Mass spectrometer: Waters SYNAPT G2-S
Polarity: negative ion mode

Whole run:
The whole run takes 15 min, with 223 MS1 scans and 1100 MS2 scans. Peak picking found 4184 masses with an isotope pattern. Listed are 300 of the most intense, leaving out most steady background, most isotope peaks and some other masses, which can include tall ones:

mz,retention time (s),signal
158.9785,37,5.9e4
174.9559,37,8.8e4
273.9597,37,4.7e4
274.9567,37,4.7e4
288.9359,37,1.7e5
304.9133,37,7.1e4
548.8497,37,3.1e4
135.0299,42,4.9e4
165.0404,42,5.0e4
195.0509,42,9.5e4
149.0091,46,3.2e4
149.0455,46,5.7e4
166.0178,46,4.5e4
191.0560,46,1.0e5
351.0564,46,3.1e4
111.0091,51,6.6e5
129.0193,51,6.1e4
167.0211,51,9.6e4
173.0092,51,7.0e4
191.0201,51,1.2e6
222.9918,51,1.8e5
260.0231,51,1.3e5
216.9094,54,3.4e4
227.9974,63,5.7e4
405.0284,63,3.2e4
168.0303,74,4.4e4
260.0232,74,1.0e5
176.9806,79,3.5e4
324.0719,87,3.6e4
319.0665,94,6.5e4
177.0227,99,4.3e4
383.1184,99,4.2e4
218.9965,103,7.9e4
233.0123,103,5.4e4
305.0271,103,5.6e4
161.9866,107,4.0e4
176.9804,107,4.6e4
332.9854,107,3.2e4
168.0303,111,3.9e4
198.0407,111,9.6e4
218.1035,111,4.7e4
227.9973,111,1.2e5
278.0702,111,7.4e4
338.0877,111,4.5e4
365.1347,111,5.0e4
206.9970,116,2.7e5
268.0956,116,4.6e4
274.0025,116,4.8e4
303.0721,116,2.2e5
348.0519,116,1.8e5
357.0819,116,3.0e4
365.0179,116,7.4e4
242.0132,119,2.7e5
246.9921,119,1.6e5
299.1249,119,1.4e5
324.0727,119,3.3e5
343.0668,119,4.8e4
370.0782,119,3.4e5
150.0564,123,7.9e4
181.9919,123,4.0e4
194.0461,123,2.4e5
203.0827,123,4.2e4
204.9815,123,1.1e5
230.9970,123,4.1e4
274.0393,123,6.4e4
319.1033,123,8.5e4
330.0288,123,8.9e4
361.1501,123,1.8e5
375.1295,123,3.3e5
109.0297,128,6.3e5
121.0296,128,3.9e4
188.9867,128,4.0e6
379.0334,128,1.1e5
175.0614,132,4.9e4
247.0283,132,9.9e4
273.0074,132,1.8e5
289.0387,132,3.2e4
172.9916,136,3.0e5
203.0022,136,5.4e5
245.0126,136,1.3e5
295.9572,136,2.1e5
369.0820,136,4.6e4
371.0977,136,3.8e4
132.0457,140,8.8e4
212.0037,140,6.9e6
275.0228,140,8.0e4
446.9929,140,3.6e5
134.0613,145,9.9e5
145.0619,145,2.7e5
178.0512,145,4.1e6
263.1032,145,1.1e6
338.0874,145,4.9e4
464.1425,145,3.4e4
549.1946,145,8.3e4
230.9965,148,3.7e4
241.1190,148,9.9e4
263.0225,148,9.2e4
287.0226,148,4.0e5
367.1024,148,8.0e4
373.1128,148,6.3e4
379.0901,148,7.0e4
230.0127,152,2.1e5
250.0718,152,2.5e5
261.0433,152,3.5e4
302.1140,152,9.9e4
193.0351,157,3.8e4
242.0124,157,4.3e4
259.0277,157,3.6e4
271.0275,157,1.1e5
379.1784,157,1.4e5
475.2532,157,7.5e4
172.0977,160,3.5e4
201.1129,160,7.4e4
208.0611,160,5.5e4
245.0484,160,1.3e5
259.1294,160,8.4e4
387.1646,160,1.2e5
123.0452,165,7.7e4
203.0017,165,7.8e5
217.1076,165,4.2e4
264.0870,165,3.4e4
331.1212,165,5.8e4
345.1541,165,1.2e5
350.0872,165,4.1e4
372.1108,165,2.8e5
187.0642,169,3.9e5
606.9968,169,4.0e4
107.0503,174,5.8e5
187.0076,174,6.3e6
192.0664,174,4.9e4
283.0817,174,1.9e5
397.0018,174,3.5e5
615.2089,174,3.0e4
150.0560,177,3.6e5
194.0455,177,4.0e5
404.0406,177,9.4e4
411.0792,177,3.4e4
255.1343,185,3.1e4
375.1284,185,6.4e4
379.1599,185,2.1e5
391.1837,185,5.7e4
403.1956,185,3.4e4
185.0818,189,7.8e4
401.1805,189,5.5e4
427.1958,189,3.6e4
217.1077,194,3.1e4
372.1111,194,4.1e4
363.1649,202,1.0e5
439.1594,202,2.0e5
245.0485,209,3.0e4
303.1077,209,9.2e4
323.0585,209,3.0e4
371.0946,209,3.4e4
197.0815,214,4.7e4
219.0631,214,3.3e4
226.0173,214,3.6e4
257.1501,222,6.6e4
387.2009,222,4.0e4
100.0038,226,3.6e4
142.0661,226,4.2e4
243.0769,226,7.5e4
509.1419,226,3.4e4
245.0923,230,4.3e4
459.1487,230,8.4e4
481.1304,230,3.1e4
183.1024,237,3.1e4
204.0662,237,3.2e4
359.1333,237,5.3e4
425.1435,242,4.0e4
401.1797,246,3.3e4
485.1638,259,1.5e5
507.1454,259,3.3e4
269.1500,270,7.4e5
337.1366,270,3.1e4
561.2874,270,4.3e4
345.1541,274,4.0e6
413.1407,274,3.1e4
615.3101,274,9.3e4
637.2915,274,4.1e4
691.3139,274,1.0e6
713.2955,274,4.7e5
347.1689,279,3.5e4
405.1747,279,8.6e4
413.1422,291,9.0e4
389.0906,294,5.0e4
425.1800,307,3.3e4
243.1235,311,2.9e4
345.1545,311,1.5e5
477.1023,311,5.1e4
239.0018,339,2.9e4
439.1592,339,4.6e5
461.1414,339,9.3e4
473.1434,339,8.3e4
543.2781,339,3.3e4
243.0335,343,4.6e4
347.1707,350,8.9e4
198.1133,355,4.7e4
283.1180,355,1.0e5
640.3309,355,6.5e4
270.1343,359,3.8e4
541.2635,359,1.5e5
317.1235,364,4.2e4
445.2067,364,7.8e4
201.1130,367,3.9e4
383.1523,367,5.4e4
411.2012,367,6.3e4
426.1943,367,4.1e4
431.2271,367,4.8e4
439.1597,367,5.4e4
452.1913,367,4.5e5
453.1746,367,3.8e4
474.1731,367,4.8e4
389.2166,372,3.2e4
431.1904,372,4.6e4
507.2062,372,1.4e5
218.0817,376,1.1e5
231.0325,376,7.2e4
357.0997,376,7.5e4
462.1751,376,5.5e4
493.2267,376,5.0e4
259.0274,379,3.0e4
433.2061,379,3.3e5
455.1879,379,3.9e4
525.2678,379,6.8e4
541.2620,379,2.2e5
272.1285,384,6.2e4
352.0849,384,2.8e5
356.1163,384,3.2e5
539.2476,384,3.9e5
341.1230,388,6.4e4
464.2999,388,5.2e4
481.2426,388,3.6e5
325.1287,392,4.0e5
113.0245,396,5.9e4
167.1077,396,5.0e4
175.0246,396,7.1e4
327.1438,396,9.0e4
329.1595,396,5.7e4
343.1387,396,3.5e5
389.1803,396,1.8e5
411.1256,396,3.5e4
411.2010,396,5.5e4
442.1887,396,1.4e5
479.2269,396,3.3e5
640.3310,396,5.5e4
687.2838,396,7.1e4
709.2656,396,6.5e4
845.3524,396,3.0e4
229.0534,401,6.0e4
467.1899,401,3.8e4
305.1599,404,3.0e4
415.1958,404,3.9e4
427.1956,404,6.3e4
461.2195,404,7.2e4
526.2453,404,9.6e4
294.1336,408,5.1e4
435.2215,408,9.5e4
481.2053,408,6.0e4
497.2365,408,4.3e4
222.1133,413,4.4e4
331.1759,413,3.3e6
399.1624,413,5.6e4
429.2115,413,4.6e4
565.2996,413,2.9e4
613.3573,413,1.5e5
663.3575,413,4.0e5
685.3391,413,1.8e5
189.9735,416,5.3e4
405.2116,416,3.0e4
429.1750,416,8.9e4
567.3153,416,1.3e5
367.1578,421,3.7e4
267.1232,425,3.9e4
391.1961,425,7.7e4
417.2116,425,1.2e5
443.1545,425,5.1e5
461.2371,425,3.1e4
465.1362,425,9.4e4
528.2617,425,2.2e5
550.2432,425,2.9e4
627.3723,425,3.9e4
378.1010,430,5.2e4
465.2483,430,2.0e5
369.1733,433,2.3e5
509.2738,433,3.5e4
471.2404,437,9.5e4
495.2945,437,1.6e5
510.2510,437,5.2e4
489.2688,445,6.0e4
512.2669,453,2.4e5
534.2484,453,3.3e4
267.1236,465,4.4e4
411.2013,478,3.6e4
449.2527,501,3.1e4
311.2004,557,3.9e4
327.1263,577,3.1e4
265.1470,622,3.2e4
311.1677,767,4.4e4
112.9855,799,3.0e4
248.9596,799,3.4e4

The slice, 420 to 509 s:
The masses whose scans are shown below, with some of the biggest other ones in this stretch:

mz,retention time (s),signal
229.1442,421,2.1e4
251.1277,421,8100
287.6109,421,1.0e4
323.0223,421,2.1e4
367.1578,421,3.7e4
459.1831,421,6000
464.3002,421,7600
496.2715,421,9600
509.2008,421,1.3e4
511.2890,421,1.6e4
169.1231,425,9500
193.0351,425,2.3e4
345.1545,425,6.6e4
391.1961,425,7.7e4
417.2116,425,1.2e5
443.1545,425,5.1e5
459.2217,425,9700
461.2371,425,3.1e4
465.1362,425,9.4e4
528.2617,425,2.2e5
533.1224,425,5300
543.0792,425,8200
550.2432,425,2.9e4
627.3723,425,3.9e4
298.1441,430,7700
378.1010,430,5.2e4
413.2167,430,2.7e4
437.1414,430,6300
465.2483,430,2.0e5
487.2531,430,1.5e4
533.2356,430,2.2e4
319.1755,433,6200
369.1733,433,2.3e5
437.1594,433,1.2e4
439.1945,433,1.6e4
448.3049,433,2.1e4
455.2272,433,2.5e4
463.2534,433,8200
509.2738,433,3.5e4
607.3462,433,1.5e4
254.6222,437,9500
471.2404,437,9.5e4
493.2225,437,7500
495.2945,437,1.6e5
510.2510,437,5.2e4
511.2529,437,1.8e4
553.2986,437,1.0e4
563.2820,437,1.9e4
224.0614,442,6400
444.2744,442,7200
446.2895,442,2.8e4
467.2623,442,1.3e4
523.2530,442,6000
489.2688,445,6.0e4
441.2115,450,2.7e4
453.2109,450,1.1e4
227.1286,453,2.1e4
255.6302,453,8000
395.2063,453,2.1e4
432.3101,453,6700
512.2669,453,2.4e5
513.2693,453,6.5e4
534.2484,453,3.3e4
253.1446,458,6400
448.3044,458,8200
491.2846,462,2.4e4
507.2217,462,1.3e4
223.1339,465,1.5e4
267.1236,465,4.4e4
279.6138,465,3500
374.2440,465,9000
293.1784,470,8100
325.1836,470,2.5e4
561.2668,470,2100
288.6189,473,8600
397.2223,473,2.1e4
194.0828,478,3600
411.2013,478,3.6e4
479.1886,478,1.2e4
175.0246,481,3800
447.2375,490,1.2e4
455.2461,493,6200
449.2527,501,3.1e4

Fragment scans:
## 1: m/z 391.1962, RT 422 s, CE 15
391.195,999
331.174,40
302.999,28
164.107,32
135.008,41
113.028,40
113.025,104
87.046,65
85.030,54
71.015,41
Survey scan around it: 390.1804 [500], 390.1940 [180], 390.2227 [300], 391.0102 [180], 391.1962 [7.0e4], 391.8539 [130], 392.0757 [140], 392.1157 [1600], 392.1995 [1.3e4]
Ion formula probably C18H31O9-.

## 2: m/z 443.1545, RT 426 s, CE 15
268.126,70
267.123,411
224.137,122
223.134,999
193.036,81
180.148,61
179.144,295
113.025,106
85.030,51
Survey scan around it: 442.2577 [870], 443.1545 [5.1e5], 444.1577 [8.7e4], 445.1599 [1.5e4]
Ion formula probably C20H27O11-. Estimated probability 0.59.
Chance of each structure for C20H28O11 [M-H]-: CC12CCC(C(=O)OC3OC(C(=O)O)C(O)C(O)C3O)C(CCC(=O)O)C1CCC2=O: 0.38; something else: 0.62
Assigned peaks: 267.123 C14H19O5- loss of C6H8O6; 223.134 C13H19O3-; 193.036 C6H9O7-; 179.144 C12H19O-; 113.025 C5H5O3-; 85.030 C4H5O2-

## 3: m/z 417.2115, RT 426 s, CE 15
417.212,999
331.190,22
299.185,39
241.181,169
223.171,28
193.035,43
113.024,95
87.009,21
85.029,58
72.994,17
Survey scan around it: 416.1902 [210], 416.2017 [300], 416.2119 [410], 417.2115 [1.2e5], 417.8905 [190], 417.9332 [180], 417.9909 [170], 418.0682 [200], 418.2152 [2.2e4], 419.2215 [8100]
C20H33O9-; most likely C20H34O9 as [M-H]-. No structure assigned. Estimated probability 0.83.
Assigned peaks: 417.212 C20H33O9- (precursor); 299.185 C16H27O5- loss of C4H6O4; 241.181 C14H25O3- loss of C6H8O6; 223.171 C14H23O2- loss of C6H10O7; 193.035 C6H9O7-; 113.024 C5H5O3-; 87.009 C3H3O3-; 85.029 C4H5O2-; 72.994 C2HO3-

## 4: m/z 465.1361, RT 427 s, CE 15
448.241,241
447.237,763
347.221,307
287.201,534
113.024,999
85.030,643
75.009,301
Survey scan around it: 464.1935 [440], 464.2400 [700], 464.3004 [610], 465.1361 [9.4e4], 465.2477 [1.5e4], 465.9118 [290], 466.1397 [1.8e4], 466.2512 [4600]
Ion formula probably C20H26NaO11-. Another ion of the same compound would help confirm this. Estimated probability 0.76.
Assigned peaks: 113.024 C5H5O3-; 85.030 C4H5O2-; 75.009 C2H3O3-

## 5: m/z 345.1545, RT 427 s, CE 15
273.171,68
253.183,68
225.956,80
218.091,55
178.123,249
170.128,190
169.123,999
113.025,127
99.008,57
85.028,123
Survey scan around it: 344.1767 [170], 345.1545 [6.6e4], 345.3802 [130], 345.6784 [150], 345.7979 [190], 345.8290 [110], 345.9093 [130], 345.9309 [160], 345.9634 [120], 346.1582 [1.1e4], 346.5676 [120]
Ion formula probably C16H25O8-. Estimated probability 0.63.
Assigned peaks: 273.171 C14H25O5- loss of C2O3; 169.123 C10H17O2- loss of C6H8O6; 113.025 C5H5O3-; 99.008 C4H3O3-; 85.028 C4H5O2-

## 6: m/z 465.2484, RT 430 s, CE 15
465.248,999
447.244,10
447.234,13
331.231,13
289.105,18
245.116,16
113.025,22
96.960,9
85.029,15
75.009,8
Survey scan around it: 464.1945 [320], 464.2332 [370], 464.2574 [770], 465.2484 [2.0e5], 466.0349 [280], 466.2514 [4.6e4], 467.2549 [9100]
Ion formula probably C25H37O8-. This scan alone may not settle the call.

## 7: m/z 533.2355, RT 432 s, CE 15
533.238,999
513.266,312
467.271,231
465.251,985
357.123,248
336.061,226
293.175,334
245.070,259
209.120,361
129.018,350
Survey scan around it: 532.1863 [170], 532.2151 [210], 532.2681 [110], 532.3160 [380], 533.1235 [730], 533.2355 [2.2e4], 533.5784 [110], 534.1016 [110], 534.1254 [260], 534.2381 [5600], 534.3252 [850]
Composition C26H38NaO10-; not identified further. Another ion of the same compound would help confirm this. Some main peaks are unassigned, so the spectrum may be mixed.

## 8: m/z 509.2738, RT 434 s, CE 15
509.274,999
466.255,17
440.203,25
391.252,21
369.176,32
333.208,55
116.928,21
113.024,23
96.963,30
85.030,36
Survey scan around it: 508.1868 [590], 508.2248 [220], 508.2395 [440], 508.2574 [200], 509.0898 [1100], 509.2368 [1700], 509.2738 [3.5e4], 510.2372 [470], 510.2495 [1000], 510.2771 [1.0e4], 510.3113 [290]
Ion formula probably C27H41O9-. This scan alone may not settle the call.

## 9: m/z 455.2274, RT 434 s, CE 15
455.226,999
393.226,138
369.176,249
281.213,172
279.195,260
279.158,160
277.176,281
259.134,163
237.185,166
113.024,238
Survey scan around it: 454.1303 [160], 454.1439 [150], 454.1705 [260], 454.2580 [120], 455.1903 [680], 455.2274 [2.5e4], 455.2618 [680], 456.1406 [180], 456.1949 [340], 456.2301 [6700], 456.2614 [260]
Mass differences fit C6H8O6 to 279.195.

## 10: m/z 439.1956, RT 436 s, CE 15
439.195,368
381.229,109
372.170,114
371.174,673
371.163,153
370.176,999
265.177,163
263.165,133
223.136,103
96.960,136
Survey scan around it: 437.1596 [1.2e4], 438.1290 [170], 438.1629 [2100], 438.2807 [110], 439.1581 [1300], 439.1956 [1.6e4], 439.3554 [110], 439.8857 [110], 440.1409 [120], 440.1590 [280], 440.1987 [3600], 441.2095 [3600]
Ion formula probably C20H32NaO9-. Another ion of the same compound would help confirm this.

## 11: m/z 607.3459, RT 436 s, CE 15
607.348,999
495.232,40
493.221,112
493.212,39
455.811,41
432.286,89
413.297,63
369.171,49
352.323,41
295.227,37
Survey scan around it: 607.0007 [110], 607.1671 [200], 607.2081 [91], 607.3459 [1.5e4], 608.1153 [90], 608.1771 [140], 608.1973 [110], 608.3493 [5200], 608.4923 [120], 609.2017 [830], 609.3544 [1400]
Not annotated.

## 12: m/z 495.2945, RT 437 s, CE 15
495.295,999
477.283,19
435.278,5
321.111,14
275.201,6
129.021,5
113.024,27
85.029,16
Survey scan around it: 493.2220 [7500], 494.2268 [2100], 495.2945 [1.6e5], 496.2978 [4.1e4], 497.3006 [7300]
C27H43O8-; most likely C27H44O8 as [M-H]-. No structure assigned. Estimated probability 0.95. Class: Steroids and steroid derivatives.
Chance of each structure for C27H44O8 [M-H]-: Pregnanediol glucuronide, CC(O)C1CCC2C3CCC4CC(OC5OC(C(=O)O)C(O)C(O)C5O)CCC4(C)C3CCC12C: 0.39; CC1CC2CC(OC3OC(C(=O)O)C(O)C(O)C3O)CCC2(C)C2CCC3(C)C(CCC3(C)O)C12: 0.18; CC(O)C1CCC2C3CCC4CC(OC5C(O)OC(C(=O)O)C(O)C5O)CCC4(C)C3CCC12C: 0.12; something else: 0.31
Assigned peaks: 495.295 C27H43O8- (precursor); 477.283 C27H41O7- loss of H2O; 435.278 C25H39O6- loss of C2H4O2; 275.201 C18H27O2-; 129.021 C5H5O4-; 113.024 C5H5O3-; 85.029 C4H5O2-

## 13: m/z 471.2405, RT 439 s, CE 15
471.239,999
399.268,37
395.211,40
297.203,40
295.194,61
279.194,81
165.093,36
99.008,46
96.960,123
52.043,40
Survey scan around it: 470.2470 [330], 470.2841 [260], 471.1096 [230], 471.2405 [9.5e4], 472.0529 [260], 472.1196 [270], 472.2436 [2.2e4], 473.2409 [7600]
Composition C24H39O7S-; not identified further. This scan alone may not settle the call.

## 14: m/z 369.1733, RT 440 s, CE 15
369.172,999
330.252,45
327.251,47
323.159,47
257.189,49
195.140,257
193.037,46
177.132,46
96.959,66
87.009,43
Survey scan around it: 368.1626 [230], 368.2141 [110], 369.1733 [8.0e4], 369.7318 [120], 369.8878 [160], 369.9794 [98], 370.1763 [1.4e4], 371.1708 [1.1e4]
[M-H]- of C19H30O5S, probably epiandrosterone sulfate, CC12CCC3C(CCC4CC(OS(=O)(=O)O)CCC43C)C1CCC2=O. Estimated probability 0.73. Class: Steroids and steroid derivatives. This scan alone may not settle the call.
Chance of each structure for C19H30O5S [M-H]-: epiandrosterone sulfate, CC12CCC3C(CCC4CC(OS(=O)(=O)O)CCC43C)C1CCC2=O: 0.73; 4-androsten-3beta,17beta-diol 17-sulfate, CC12CCC(O)C=C1CCC1C2CCC2(C)C(OS(=O)(=O)O)CCC12: 0.04; something else: 0.23
Assigned peaks: 369.172 C19H29O5S- (precursor); 257.189 C18H25O- loss of CH4O4S; 195.140 C12H19O2- loss of C7H10O3S; 177.132 C9H21OS- loss of C10H8O4; 87.009 C3H3O3-

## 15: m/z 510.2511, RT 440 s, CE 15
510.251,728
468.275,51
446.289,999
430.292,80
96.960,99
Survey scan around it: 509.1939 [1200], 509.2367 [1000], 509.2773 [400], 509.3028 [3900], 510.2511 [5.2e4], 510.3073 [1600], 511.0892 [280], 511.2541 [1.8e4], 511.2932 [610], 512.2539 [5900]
Tentatively CC(CCC(=O)NCC(=O)O)C1CCC2C3CC=C4CC(OS(=O)(=O)O)CCC4(C)C3CCC12C (C26H41NO7S, [M-H]-). This scan alone may not settle the call. Estimated probability 0.52.
Chance of each structure for C26H41NO7S [M-H]-: CC(CCC(=O)NCC(=O)O)C1CCC2C3CC=C4CC(OS(=O)(=O)O)CCC4(C)C3CCC12C: 0.52; something else: 0.48
Assigned peaks: 510.251 C26H40NO7S- (precursor); 446.289 C26H40NO5- loss of O2S; 96.960 HO4S-

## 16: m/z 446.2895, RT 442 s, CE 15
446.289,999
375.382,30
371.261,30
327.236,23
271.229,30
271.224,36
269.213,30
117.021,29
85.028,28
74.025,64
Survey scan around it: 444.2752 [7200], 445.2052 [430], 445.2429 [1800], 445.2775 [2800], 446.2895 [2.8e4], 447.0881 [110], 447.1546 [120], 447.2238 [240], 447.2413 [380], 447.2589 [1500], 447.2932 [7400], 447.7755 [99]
Composition C26H40NO5-; not identified further. This scan alone may not settle the call.

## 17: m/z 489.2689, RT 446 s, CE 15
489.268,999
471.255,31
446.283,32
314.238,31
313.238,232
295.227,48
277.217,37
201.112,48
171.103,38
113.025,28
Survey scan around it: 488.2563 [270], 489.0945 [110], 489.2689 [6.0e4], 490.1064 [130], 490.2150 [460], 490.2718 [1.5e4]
Ion formula probably C24H41O10-. Estimated probability 0.57.
Chance of each structure for C24H42O10 [M-H]-: 9-Hydroxy-10-O-glucuronoside-12Z-octadecenoate, CCCCCC=CCC(OC1OC(C(=O)O)C(O)C(O)C1O)C(O)CCCCCCCC(=O)O: 0.14; 12-Hydroxy-13-O-glucuronoside-octadec-9Z-enoate, CCCCCC(O)C(CC=CCCCCCCCC(=O)O)OC1OC(C(=O)O)C(O)C(O)C1O: 0.10; 12-O-Glucuronoside-13-hydroxyoctadec-9Z-enoate, CCCCCC(OC1OC(C(=O)O)C(O)C(O)C1O)C(O)CC=CCCCCCCCC(=O)O: 0.06; 10-Hydroxy-octadec-12Z-enoate-9-glucuronide, CCCCCC=CCC(O)C(CCCCCCCC(=O)O)OC1OC(C(=O)O)C(O)C(O)C1O: 0.05; something else: 0.65
Assigned peaks: 489.268 C24H41O10- (precursor); 313.238 C18H33O4- loss of C6H8O6; 295.227 C18H31O3- loss of C6H10O7; 277.217 C18H29O2-; 201.112 C10H17O4-; 171.103 C9H15O3-; 113.025 C5H5O3-

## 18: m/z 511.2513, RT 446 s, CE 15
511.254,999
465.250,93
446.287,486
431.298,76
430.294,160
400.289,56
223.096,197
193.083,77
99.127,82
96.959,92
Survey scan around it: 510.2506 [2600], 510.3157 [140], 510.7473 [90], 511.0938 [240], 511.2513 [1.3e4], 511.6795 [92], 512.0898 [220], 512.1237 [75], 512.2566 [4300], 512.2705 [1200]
Composition C24H40NaO10-; not identified further. Another ion of the same compound would help confirm this.

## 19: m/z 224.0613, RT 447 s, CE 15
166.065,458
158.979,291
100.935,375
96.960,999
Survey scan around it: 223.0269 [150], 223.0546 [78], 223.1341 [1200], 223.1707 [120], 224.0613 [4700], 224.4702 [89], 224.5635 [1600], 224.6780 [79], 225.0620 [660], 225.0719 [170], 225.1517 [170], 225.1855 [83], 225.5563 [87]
Likely multiply charged ion. Another ion of the same compound would help confirm this. Estimated probability 0.90.

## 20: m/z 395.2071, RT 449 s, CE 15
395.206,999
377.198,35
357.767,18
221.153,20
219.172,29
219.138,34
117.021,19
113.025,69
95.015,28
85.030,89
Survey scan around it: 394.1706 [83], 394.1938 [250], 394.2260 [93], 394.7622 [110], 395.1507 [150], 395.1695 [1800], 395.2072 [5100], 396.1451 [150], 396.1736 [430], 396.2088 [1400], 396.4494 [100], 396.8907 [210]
C21H31O7-; most likely C21H32O7 as [M-H]-. No structure assigned. Estimated probability 0.78.
Chance of each structure for C21H32O7 [M-H]-: 3,4,5-trihydroxy-6-(4-nonylphenoxy)oxane-2-carboxylic acid, CCCCCCCCCc1ccc(OC2OC(C(=O)O)C(O)C(O)C2O)cc1: 0.20; something else: 0.80
Assigned peaks: 395.206 C21H31O7- (precursor); 377.198 C21H29O6- loss of H2O; 221.153 C14H21O2- loss of C7H10O5; 219.138 C14H19O2- loss of C7H12O5; 117.021 C4H5O4-; 113.025 C5H5O3-; 95.015 C5H3O2-; 85.030 C4H5O2-

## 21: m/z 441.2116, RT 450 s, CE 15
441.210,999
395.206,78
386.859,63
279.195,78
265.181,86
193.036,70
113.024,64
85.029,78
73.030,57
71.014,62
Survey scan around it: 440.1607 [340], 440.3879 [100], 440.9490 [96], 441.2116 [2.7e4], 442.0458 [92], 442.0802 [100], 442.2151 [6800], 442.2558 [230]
Elutes with scan 20, and the two masses fit one molecule, C21H32O7, as [M-H]- there and [M+HCOO]- here. So this ion is probably C22H33O9-.
Assigned peaks: 441.210 C22H33O9- (precursor); 395.206 C21H31O7- loss of CH2O2; 279.195 C17H27O3- loss of C5H6O6; 265.181 C16H25O3- loss of C6H8O6; 193.036 C6H9O7-; 113.024 C5H5O3-; 85.029 C4H5O2-; 73.030 C3H5O2-; 71.014 C3H3O2-

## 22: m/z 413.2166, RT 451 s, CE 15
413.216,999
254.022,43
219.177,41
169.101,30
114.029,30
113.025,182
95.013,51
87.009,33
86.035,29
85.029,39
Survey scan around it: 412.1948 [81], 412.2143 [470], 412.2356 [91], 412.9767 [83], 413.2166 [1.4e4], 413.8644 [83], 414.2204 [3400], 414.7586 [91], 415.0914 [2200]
Ion formula probably C21H33O8-. This scan alone may not settle the call. Estimated probability 0.80.
Assigned peaks: 413.216 C21H33O8- (precursor); 219.177 C15H23O- loss of C6H10O7; 169.101 C13H13-; 113.025 C5H5O3-; 95.013 C5H3O2-; 87.009 C3H3O3-; 85.029 C4H5O2-

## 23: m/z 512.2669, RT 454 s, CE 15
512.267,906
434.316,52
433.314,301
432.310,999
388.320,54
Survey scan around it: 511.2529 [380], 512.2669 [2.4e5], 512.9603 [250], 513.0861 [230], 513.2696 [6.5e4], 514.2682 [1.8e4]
Sulfoglycolithocholic acid, CC(CCC(=O)NCC(=O)O)C1CCC2C3CCC4CC(OS(=O)(=O)O)CCC4(C)C3CCC12C; C26H43NO7S, [M-H]-. No standard was run. Estimated probability 0.91. Class: Steroids and steroid derivatives.
Chance of each structure for C26H43NO7S [M-H]-: Sulfoglycolithocholic acid, CC(CCC(=O)NCC(=O)O)C1CCC2C3CCC4CC(OS(=O)(=O)O)CCC4(C)C3CCC12C: 0.91; something else: 0.09
Assigned peaks: 512.267 C26H42NO7S- (precursor); 432.310 C26H42NO4- loss of SO3; 388.320 C25H42NO2- loss of CO5S

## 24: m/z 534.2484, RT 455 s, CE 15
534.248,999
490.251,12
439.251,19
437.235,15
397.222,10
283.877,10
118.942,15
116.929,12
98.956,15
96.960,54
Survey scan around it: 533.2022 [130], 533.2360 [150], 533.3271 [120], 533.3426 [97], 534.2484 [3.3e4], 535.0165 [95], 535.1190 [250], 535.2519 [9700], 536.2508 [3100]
Appears at about the same time as scan 23, and together they fit one molecule, C26H43NO7S, as [M-H]- there and [M+Na-2H]- here. Tentatively Sulfoglycolithocholic acid, CC(CCC(=O)NCC(=O)O)C1CCC2C3CCC4CC(OS(=O)(=O)O)CCC4(C)C3CCC12C (C26H43NO7S, [M+Na-2H]-). Another ion of the same compound would help confirm this. Estimated probability 0.52.
Assigned peaks: 534.248 C26H41NNaO7S- (precursor); 96.960 HO4S-

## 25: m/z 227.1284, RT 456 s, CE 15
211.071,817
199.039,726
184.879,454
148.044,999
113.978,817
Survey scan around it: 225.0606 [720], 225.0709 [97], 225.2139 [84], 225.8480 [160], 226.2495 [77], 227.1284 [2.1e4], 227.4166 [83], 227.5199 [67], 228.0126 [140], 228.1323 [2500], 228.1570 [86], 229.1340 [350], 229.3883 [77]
Composition C12H19O4-; not identified further. This scan alone may not settle the call. Some main peaks are unassigned, so the spectrum may be mixed.

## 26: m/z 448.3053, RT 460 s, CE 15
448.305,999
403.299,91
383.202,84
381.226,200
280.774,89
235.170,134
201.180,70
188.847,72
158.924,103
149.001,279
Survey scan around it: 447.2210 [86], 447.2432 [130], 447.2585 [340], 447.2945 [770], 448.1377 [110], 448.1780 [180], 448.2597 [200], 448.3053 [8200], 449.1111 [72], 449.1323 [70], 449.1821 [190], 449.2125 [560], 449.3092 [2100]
Ion formula probably C26H42NO5-. This scan alone may not settle the call.

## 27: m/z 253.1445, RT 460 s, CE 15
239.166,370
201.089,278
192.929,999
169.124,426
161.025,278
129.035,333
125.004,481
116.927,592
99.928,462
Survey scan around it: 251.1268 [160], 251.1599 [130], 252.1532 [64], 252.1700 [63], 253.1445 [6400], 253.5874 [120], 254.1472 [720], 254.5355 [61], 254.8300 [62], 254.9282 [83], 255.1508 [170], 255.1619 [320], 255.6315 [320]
Ion formula probably C14H21O4-. Some main peaks are unassigned, so the spectrum may be mixed.

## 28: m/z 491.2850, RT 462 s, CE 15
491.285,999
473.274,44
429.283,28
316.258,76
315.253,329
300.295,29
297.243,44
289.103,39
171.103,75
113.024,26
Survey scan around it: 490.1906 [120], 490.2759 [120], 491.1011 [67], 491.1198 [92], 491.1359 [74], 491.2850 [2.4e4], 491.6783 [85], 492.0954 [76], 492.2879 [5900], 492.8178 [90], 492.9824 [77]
Ion formula probably C24H43O10-. Estimated probability 0.54.
Assigned peaks: 491.285 C24H43O10- (precursor); 473.274 C24H41O9- loss of H2O; 429.283 C23H41O7- loss of CH2O3; 315.253 C18H35O4- loss of C6H8O6; 297.243 C18H33O3- loss of C6H10O7; 171.103 C9H15O3-; 113.024 C5H5O3-

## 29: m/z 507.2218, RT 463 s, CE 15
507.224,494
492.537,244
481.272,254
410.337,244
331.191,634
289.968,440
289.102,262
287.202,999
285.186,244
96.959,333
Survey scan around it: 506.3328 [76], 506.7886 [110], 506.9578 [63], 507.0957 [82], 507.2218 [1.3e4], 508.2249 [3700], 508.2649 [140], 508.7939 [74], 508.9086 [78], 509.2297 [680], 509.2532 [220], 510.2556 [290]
Ion formula probably C26H35O10-. This scan alone may not settle the call. Some main peaks are unassigned, so the spectrum may be mixed.

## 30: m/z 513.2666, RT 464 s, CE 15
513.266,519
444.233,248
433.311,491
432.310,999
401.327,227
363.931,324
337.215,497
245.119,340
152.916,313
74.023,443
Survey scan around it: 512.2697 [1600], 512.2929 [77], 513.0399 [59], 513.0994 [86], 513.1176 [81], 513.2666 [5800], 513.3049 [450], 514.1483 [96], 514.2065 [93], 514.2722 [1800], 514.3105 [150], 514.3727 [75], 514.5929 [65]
Not annotated.

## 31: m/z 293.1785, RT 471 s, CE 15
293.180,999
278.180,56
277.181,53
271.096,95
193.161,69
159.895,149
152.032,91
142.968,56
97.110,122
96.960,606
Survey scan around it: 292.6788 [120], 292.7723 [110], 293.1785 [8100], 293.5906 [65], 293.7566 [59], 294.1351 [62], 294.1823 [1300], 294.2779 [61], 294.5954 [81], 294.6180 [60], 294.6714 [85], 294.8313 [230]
Tentatively Myristyl sulfate, CCCCCCCCCCCCCCOS(=O)(=O)O or a related isomer (C14H30O4S, [M-H]-). Estimated probability 0.61. Class: Organic sulfuric acids and derivatives.
Assigned peaks: 293.180 C14H29O4S- (precursor); 193.161 C13H21O-; 96.960 HO4S- loss of C14H28

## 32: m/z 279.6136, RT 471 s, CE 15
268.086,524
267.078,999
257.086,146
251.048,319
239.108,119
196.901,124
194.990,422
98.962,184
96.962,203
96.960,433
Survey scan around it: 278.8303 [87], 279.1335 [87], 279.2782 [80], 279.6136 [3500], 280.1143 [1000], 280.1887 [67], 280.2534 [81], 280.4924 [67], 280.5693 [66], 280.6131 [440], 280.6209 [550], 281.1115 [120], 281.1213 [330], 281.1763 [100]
Likely multiply charged ion. Another ion of the same compound would help confirm this. Estimated probability 0.90.

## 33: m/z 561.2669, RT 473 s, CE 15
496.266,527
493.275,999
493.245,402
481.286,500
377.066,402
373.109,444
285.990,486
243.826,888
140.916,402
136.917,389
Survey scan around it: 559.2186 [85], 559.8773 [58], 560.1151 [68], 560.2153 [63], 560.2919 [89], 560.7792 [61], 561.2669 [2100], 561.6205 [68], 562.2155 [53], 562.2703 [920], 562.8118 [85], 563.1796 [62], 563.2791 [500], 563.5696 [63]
Not annotated.

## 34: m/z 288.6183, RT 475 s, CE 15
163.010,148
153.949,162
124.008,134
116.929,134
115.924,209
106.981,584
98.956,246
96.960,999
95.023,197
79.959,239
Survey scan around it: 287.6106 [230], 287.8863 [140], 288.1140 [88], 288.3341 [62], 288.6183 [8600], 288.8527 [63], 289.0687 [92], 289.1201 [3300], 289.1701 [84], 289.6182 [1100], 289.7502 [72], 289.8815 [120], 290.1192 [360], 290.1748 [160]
Likely multiply charged ion. Another ion of the same compound would help confirm this. Estimated probability 0.90.

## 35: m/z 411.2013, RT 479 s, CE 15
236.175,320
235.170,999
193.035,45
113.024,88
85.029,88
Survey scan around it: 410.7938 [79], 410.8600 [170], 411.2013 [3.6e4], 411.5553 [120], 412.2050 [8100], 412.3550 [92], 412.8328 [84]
Ion formula probably C21H31O8-. This scan alone may not settle the call. Estimated probability 0.79.
Assigned peaks: 235.170 C15H23O2- loss of C6H8O6; 193.035 C6H9O7-; 113.024 C5H5O3-; 85.029 C4H5O2-

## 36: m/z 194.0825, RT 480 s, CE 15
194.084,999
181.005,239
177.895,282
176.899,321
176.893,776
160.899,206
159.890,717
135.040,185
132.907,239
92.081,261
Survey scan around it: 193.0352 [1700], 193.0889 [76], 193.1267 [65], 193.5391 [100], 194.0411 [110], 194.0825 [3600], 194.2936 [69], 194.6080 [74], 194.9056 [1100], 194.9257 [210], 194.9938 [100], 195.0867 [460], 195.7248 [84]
Composition C10H12NO3-; not identified further. This scan alone may not settle the call. Some main peaks are unassigned, so the spectrum may be mixed.

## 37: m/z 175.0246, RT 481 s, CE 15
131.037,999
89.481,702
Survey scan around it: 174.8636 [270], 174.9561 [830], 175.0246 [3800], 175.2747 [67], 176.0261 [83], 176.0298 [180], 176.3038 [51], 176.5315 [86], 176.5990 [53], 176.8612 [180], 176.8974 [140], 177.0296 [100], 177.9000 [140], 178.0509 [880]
Ion formula probably C6H7O6-. May be an in-source fragment.

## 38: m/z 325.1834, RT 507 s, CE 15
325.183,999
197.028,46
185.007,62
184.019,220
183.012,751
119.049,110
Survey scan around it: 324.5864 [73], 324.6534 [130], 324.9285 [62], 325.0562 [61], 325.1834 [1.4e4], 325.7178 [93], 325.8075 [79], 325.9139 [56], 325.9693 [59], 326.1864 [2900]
Likely iron adduct ion: FeC12H33N2O4-. Estimated probability 0.54.

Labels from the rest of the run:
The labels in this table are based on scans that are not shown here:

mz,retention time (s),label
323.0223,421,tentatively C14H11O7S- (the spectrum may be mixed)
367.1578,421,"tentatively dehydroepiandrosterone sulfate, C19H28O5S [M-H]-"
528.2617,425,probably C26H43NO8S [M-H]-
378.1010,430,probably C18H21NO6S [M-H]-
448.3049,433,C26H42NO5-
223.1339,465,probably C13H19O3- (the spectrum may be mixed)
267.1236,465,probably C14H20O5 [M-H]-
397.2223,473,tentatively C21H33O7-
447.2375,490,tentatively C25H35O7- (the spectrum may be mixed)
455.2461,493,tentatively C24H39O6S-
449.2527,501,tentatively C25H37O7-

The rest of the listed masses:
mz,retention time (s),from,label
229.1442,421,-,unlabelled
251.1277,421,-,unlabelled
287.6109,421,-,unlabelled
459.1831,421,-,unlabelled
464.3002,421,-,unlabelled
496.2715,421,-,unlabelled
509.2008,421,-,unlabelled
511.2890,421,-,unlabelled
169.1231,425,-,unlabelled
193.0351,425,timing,probably an in-source fragment of the molecule that gives 417.2116 (C20H34O9)
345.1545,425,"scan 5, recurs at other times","tentatively C16H25O8- (perhaps background, or a peak's tail)"
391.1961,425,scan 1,tentatively C18H31O9-
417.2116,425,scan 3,probably C20H34O9 [M-H]-
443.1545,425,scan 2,tentatively C20H27O11-
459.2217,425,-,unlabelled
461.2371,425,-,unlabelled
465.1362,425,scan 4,tentatively C20H26NaO11-
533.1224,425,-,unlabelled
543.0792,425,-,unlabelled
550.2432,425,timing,probably [M+Na-2H]- of the molecule that gives 528.2617 (C26H43NO8S)
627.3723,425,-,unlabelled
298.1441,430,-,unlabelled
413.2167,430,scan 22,tentatively C21H33O8-
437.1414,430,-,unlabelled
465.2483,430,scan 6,tentatively C25H37O8-
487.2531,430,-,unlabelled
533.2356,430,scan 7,probably C26H38NaO10- (the spectrum may be mixed)
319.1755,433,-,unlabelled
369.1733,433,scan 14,"likely epiandrosterone sulfate, C19H30O5S [M-H]-"
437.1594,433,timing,probably [M-H+HCOONa]- of the molecule that gives 369.1733 (likely epiandrosterone sulfate)
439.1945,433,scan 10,tentatively C20H32NaO9-
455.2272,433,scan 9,unlabelled
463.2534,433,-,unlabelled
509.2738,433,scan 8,tentatively C27H41O9-
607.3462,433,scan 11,unlabelled
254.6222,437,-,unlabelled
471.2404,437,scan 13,probably C24H39O7S-
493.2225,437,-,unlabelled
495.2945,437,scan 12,probably C27H44O8 [M-H]-
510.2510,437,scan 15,"tentatively CC(CCC(=O)NCC(=O)O)C1CCC2C3CC=C4CC(OS(=O)(=O)O)CCC4(C)C3CCC12C, C26H41NO7S [M-H]-"
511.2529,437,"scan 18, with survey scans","probably an isotope peak of 510.2510, and not the ion that its scan alone suggests"
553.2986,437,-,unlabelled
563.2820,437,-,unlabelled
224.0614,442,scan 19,probably a multiply charged ion
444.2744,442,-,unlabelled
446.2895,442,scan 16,probably C26H40NO5-
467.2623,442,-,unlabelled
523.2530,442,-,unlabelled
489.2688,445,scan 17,tentatively C24H41O10-
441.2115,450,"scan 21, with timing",probably [M+HCOO]- of the molecule that gives 395.2063 (C21H32O7)
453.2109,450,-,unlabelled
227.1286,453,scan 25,probably C12H19O4- (the spectrum may be mixed)
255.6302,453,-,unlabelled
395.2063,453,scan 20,probably C21H32O7 [M-H]-
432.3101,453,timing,probably an in-source fragment of the molecule that gives 512.2669 (Sulfoglycolithocholic acid)
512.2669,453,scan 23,"Sulfoglycolithocholic acid, C26H43NO7S [M-H]-"
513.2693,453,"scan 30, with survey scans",probably an isotope peak of 512.2669
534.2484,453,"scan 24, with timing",probably [M+Na-2H]- of the molecule that gives 512.2669 (Sulfoglycolithocholic acid)
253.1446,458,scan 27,tentatively C14H21O4- (the spectrum may be mixed)
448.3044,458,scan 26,tentatively C26H42NO5-
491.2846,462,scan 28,tentatively C24H43O10-
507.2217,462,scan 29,tentatively C26H35O10- (the spectrum may be mixed)
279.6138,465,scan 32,probably a multiply charged ion
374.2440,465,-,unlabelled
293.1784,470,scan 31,"tentatively Myristyl sulfate or an isomer, C14H30O4S [M-H]-, usually a lab contaminant"
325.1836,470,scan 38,probably an iron adduct ion
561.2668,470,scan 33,unlabelled
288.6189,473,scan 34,probably a multiply charged ion
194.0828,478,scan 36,probably C10H12NO3- (the spectrum may be mixed)
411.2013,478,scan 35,tentatively C21H31O8-
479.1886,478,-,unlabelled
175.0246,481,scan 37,tentatively C6H7O6-

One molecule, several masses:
- At 425 s, 2 masses probably come from one molecule, C20H34O9: 417.2116 [M-H]- and 193.0351 fragment.
- At 425 s, 2 masses probably come from one molecule, C26H43NO8S: 528.2617 [M-H]- and 550.2432 [M+Na-2H]-.
- At 433 s, 2 masses probably come from one molecule, likely epiandrosterone sulfate (C19H30O5S): 369.1733 [M-H]- and 437.1594 [M-H+HCOONa]-.
- At 453 s, 3 masses probably come from one molecule, Sulfoglycolithocholic acid (C26H43NO7S): 512.2669 [M-H]-, 534.2484 [M+Na-2H]- and 432.3101 fragment.
- At 453 s, 2 masses probably come from one molecule, C21H32O7: 395.2063 [M-H]- and 441.2115 [M+HCOO]-.